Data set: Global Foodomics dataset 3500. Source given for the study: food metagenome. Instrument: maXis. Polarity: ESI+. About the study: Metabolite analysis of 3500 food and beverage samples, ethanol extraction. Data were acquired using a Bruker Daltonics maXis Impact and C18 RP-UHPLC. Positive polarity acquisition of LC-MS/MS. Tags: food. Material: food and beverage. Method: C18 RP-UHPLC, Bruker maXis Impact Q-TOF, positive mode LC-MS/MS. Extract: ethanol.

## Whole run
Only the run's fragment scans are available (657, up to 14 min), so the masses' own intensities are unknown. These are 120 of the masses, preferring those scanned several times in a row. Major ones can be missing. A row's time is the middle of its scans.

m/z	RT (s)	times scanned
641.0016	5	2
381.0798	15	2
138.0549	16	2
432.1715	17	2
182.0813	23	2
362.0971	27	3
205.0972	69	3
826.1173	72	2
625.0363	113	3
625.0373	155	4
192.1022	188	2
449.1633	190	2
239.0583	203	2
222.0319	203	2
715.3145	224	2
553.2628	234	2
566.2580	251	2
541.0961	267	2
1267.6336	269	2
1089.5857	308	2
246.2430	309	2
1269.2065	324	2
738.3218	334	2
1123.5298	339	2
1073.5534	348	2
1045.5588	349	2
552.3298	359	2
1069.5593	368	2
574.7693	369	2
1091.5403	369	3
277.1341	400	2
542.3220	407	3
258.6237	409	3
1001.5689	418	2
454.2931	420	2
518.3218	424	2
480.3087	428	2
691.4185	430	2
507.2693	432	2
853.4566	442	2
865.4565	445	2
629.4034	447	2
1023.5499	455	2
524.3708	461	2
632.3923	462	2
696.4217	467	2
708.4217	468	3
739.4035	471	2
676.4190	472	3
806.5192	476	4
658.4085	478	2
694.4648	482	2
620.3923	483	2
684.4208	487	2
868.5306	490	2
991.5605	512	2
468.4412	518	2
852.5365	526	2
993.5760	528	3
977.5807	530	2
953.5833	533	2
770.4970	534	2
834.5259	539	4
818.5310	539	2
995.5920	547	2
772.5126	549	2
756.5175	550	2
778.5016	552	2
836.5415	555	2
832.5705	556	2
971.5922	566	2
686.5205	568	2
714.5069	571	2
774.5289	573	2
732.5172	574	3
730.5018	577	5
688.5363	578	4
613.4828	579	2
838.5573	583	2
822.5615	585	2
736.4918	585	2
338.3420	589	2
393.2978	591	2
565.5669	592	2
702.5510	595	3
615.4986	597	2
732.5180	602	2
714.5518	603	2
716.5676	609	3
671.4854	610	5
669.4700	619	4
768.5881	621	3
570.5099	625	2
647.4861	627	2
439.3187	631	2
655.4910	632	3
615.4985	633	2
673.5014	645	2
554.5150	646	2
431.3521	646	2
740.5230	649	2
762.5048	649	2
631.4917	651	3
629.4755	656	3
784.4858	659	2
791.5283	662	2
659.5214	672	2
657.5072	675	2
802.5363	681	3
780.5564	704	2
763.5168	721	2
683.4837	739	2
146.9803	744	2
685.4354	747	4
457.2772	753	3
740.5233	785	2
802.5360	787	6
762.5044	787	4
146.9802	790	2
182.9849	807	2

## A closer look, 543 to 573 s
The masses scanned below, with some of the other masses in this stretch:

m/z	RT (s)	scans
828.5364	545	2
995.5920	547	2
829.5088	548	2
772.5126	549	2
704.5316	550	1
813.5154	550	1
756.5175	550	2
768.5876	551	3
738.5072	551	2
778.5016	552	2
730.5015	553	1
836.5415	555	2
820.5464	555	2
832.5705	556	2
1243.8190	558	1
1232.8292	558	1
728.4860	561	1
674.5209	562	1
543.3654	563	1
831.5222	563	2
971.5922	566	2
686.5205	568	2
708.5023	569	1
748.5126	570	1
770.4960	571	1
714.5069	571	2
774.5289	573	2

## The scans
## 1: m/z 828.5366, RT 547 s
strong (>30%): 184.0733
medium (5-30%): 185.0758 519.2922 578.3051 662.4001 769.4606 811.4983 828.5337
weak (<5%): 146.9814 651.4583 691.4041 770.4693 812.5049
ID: Ion C44H79NO11P+, likely [M+H]+ of C44H78NO11P; structure open. A better scan would help confirm this.
Candidates for C44H78NO11P [M+H]+, with the chance of each: CCCCCC=CCC1C(=CC2OC2CCCC(=O)OC(COC(=O)CCCCCCCCCCCCCCC)COP(=O)([O-])OCC[N+](C)(C)C)C(=O)CC1O (0.30); CCCCCCC=CCCCCCCCC(=O)OCC(COP(=O)([O-])OCC[N+](C)(C)C)OC(=O)CCCC=CCC1C(O)CC(=O)C1C=CC(O)CCCCC (0.03); CCCCCCC=CCCCCCCCC(=O)OC(COC(=O)CCCC=CCC1C(O)CC(=O)C1C=CC(O)CCCCC)COP(=O)([O-])OCC[N+](C)(C)C (0.03); other (0.64)
Assigned peaks: 519.2922 C22H48O11P+; 651.4583 C34H68O9P+ loss of C10H11NO2; 812.5049 C43H75NO11P+ loss of CH4; 828.5337 C44H79NO11P+ (precursor)

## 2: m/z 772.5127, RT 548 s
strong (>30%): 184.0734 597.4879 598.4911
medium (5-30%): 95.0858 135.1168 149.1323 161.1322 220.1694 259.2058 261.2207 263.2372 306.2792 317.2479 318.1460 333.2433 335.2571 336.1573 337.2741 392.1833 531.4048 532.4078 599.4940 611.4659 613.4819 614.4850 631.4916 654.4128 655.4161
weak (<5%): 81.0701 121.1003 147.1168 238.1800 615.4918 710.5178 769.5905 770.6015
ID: Best ion formula, uncertain: C41H75NO10P+. Class: Glycerophospholipids.
Assigned peaks: 81.0701 C6H9+; 95.0858 C7H11+; 121.1003 C9H13+; 135.1168 C10H15+; 147.1168 C11H15+; 149.1323 C11H17+; 161.1322 C12H17+; 220.1694 C14H22NO+; 238.1800 C14H24NO2+; 259.2058 C18H27O+; 261.2207 C18H29O+; 263.2372 C18H31O+; 306.2792 C20H36NO+; 317.2479 C21H33O2+; 318.1460 C14H25NO5P+; 333.2433 C21H33O3+; 335.2571 C21H35O3+; 336.1573 C14H27NO6P+; 337.2741 C21H37O3+; 392.1833 C17H31NO7P+; 531.4048 C33H55O5+; 597.4879 C39H65O4+; 615.4918 C39H68O3P+ loss of C2H7NO7; 631.4916 C39H67O6+ loss of C2H8NO4P; 654.4128 C35H61NO8P+ loss of C6H14O2

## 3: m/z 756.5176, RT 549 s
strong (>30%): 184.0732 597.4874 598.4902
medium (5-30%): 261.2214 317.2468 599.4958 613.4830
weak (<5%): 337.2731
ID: Tentatively the lipid PE 36:4;O (C41H74NO9P, [M+H]+).
Assigned peaks: 261.2214 C18H29O+; 317.2468 C21H33O2+; 337.2731 C21H37O3+; 613.4830 C39H65O5+

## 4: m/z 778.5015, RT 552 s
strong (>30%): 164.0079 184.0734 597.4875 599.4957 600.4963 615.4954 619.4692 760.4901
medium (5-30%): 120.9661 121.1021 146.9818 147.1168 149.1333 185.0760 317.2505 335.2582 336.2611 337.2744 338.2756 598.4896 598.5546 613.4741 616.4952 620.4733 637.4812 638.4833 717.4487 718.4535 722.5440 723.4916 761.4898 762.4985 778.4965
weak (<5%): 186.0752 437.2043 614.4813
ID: Comes out with scan 3, and together they fit one molecule, C41H74NO9P, as [M+H]+ there and [M+Na]+ here. From this scan alone: Neutral losses: H2O to 760.4901, C2H8NO4P to 637.4812. Low-mass fragments fit 147.1168 C11H15+. Formula: undetermined. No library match.

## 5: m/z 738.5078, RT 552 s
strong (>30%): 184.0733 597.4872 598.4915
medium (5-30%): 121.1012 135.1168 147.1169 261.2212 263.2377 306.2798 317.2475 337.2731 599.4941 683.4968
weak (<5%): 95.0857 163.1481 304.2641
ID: Elutes with scan 3, and the two masses fit one molecule, C41H74NO9P, as [M+H]+ there and [M+H-H2O]+ here. That would make the ion C41H73NO8P+.
Assigned peaks: 95.0857 C7H11+; 121.1012 C9H13+; 135.1168 C10H15+; 147.1169 C11H15+; 163.1481 C12H19+; 261.2212 C18H29O+; 263.2377 C18H31O+; 304.2641 C20H34NO+; 306.2798 C20H36NO+; 317.2475 C21H33O2+; 337.2731 C21H37O3+; 597.4872 C39H65O4+ loss of C2H8NO4P

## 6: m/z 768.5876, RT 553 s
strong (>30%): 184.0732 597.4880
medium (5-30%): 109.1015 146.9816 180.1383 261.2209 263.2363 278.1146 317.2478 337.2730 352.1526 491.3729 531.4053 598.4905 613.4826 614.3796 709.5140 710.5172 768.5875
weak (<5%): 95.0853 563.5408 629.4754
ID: Tentatively the lipid PE O-37:1 (C42H84NO7P, [M+Na]+).
Assigned peaks: 95.0853 C7H11+; 109.1015 C8H13+; 146.9816 C2H5NaO4P+; 180.1383 C11H18NO+; 261.2209 C18H29O+; 263.2363 C18H31O+; 317.2478 C21H33O2+; 337.2730 C21H37O3+; 563.5408 C37H71O3+; 597.4880 C39H65O4+; 709.5140 C39H75NaO7P+ loss of C3H9N; 768.5875 C42H84NNaO7P+ (precursor)

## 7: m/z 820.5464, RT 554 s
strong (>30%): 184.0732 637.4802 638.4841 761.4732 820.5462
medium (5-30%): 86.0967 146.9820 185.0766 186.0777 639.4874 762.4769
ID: Ion formula C44H80NNaO9P+; adduct and structure open. Class: Glycerophospholipids.
Assigned peaks: 86.0967 C5H12N+; 146.9820 C2H5NaO4P+; 761.4732 C41H71NaO9P+ loss of C3H9N; 820.5462 C44H80NNaO9P+ (precursor)

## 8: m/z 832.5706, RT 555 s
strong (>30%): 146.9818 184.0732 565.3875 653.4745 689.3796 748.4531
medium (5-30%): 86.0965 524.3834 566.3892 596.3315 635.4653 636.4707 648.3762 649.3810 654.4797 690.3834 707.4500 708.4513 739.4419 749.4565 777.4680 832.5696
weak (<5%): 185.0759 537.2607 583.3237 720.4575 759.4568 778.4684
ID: Best ion formula, uncertain: C44H83NO11P+.
Assigned peaks: 86.0965 C5H12N+; 565.3875 C29H58O8P+; 583.3237 C27H52O11P+; 653.4745 C34H70O9P+ loss of C10H13NO2; 707.4500 C36H68O11P+ loss of C8H15N; 832.5696 C44H83NO11P+ (precursor)

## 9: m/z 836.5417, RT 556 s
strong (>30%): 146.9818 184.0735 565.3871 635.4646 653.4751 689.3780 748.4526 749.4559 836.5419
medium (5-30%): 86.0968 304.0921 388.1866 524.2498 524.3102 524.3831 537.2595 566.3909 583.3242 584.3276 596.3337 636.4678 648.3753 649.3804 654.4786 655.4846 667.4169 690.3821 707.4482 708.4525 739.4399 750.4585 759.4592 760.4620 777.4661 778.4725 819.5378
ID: Best ion formula, uncertain: C44H80NNaO10P+.
Assigned peaks: 86.0968 C5H12N+; 146.9818 C2H5NaO4P+; 304.0921 C10H20NNaO6P+; 388.1866 C16H32NNaO6P+; 524.3102 C26H48NNaO6P+; 524.3831 C28H56NNaO4P+; 537.2595 C26H43NaO8P+; 583.3242 C28H51NNaO8P+•; 648.3753 C34H58NaO8P+•; 667.4169 C34H63NNaO8P+•; 748.4526 C39H68NNaO9P+ loss of C5H12O; 777.4661 C41H71NaO10P+ loss of C3H9N; 836.5419 C44H80NNaO10P+ (precursor)

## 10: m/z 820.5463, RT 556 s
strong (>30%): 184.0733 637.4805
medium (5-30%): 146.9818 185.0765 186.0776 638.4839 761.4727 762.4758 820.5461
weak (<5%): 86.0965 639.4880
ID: Ion formula C44H80NNaO9P+; adduct and structure open. Class: Glycerophospholipids.
Assigned peaks: 86.0965 C5H12N+; 146.9818 C2H5NaO4P+; 761.4727 C41H71NaO9P+ loss of C3H9N; 820.5461 C44H80NNaO9P+ (precursor)

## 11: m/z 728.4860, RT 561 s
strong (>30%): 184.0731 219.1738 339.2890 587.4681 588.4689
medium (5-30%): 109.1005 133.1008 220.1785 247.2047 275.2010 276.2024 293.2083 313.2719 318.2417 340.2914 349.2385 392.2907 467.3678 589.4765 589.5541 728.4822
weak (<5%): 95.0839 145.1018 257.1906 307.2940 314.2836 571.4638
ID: Ion formula C39H71NO9P+; adduct and structure open. Class: Glycerophospholipids.
Assigned peaks: 109.1005 C8H13+; 133.1008 C10H13+; 145.1018 C11H13+; 219.1738 C15H23O+; 247.2047 C17H27O+; 257.1906 C18H25O+; 275.2010 C18H27O2+; 314.2836 C22H36N+; 318.2417 C20H32NO2+; 339.2890 C21H39O3+; 349.2385 C21H33O4+; 587.4681 C37H63O5+ loss of C2H8NO4P; 589.4765 C37H66O3P+ loss of C2H5NO6; 728.4822 C39H71NO9P+ (precursor)

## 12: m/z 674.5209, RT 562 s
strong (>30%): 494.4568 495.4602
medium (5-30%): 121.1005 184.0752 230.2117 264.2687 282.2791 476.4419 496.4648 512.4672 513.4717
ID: Ion C37H72NO9+, likely [M+H]+ of C37H71NO9; structure open. Class: Sphingolipids.
Assigned peaks: 121.1005 C9H13+; 230.2117 C13H28NO2+; 264.2687 C18H34N+; 282.2791 C18H36NO+; 494.4568 C31H60NO3+ loss of C6H12O6; 512.4672 C31H62NO4+ loss of C6H10O5

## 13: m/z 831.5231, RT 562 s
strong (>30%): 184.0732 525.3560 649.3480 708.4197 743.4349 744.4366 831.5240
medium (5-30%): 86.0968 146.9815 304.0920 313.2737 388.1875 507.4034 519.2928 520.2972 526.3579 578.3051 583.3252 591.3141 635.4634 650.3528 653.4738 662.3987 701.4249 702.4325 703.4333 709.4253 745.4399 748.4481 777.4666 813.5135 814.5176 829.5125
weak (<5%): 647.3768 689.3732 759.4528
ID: Neutral losses: H2O to 813.5135. Low-mass fragments fit 86.0968 C5H12N+. Formula: undetermined. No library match.

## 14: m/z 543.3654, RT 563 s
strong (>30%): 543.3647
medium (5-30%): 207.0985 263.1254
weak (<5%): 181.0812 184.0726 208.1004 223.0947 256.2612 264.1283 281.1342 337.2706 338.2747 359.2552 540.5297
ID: Best ion formula, uncertain: C31H52NaO6+.
Assigned peaks: 207.0985 C10H16NaO3+; 223.0947 C10H16NaO4+; 263.1254 C13H20NaO4+; 337.2706 C19H38NaO3+; 359.2552 C21H36NaO3+ loss of C10H16O3; 543.3647 C31H52NaO6+ (precursor)

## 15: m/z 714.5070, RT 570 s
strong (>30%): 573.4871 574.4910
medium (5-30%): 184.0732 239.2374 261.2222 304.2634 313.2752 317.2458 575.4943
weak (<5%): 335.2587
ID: Ion formula C39H73NO8P+; adduct and structure open. Class: Glycerophospholipids.
Assigned peaks: 239.2374 C16H31O+; 261.2222 C18H29O+; 304.2634 C20H34NO+; 335.2587 C21H35O3+; 573.4871 C37H65O4+ loss of C2H8NO4P

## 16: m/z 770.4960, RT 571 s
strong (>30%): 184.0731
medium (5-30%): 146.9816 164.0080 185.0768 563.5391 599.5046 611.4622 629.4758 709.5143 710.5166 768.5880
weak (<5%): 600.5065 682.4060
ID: Ion formula C39H74NNaO10P+; adduct and structure open. Class: Glycerophospholipids. This ion alone may not settle the call.
Assigned peaks: 146.9816 C2H5NaO4P+; 164.0080 C2H8NNaO4P+; 682.4060 C34H62NNaO9P+ loss of C5H12O

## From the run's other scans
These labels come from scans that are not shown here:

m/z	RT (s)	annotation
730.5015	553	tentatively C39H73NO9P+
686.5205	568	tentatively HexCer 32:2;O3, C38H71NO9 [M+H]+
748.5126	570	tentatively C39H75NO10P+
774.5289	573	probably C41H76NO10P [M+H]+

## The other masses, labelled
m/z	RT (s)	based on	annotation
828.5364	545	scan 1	probably C44H78NO11P [M+H]+
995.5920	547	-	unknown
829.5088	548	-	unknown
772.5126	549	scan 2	tentatively C41H75NO10P+
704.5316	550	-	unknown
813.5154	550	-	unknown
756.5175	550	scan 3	tentatively PE 36:4;O, C41H74NO9P [M+H]+
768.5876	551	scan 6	tentatively PE O-37:1, C42H84NO7P [M+Na]+
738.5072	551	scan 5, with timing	probably [M+H-H2O]+ of the molecule that gives 756.5175 (tentatively PE 36:4;O)
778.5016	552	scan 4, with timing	probably [M+Na]+ of the molecule that gives 756.5175 (tentatively PE 36:4;O)
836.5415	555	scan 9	tentatively C44H80NNaO10P+
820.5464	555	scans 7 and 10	C44H80NNaO9P+
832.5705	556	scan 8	tentatively C44H83NO11P+
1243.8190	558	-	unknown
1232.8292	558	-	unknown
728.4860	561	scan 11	C39H71NO9P+
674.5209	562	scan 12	probably C37H71NO9 [M+H]+
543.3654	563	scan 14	tentatively C31H52NaO6+
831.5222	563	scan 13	unknown
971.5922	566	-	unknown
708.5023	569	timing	probably [M+Na]+ of the molecule that gives 686.5205 (tentatively HexCer 32:2;O3)
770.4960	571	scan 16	probably C39H74NNaO10P+
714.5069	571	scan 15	C39H73NO8P+

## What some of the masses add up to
- At 550 s, 3 masses probably come from one molecule, tentatively PE 36:4;O (C41H74NO9P): 756.5175 [M+H]+, 778.5016 [M+Na]+ and 738.5072 [M+H-H2O]+.
- At 568 s, 2 masses probably come from one molecule, tentatively HexCer 32:2;O3 (C38H71NO9): 686.5205 [M+H]+ and 708.5023 [M+Na]+.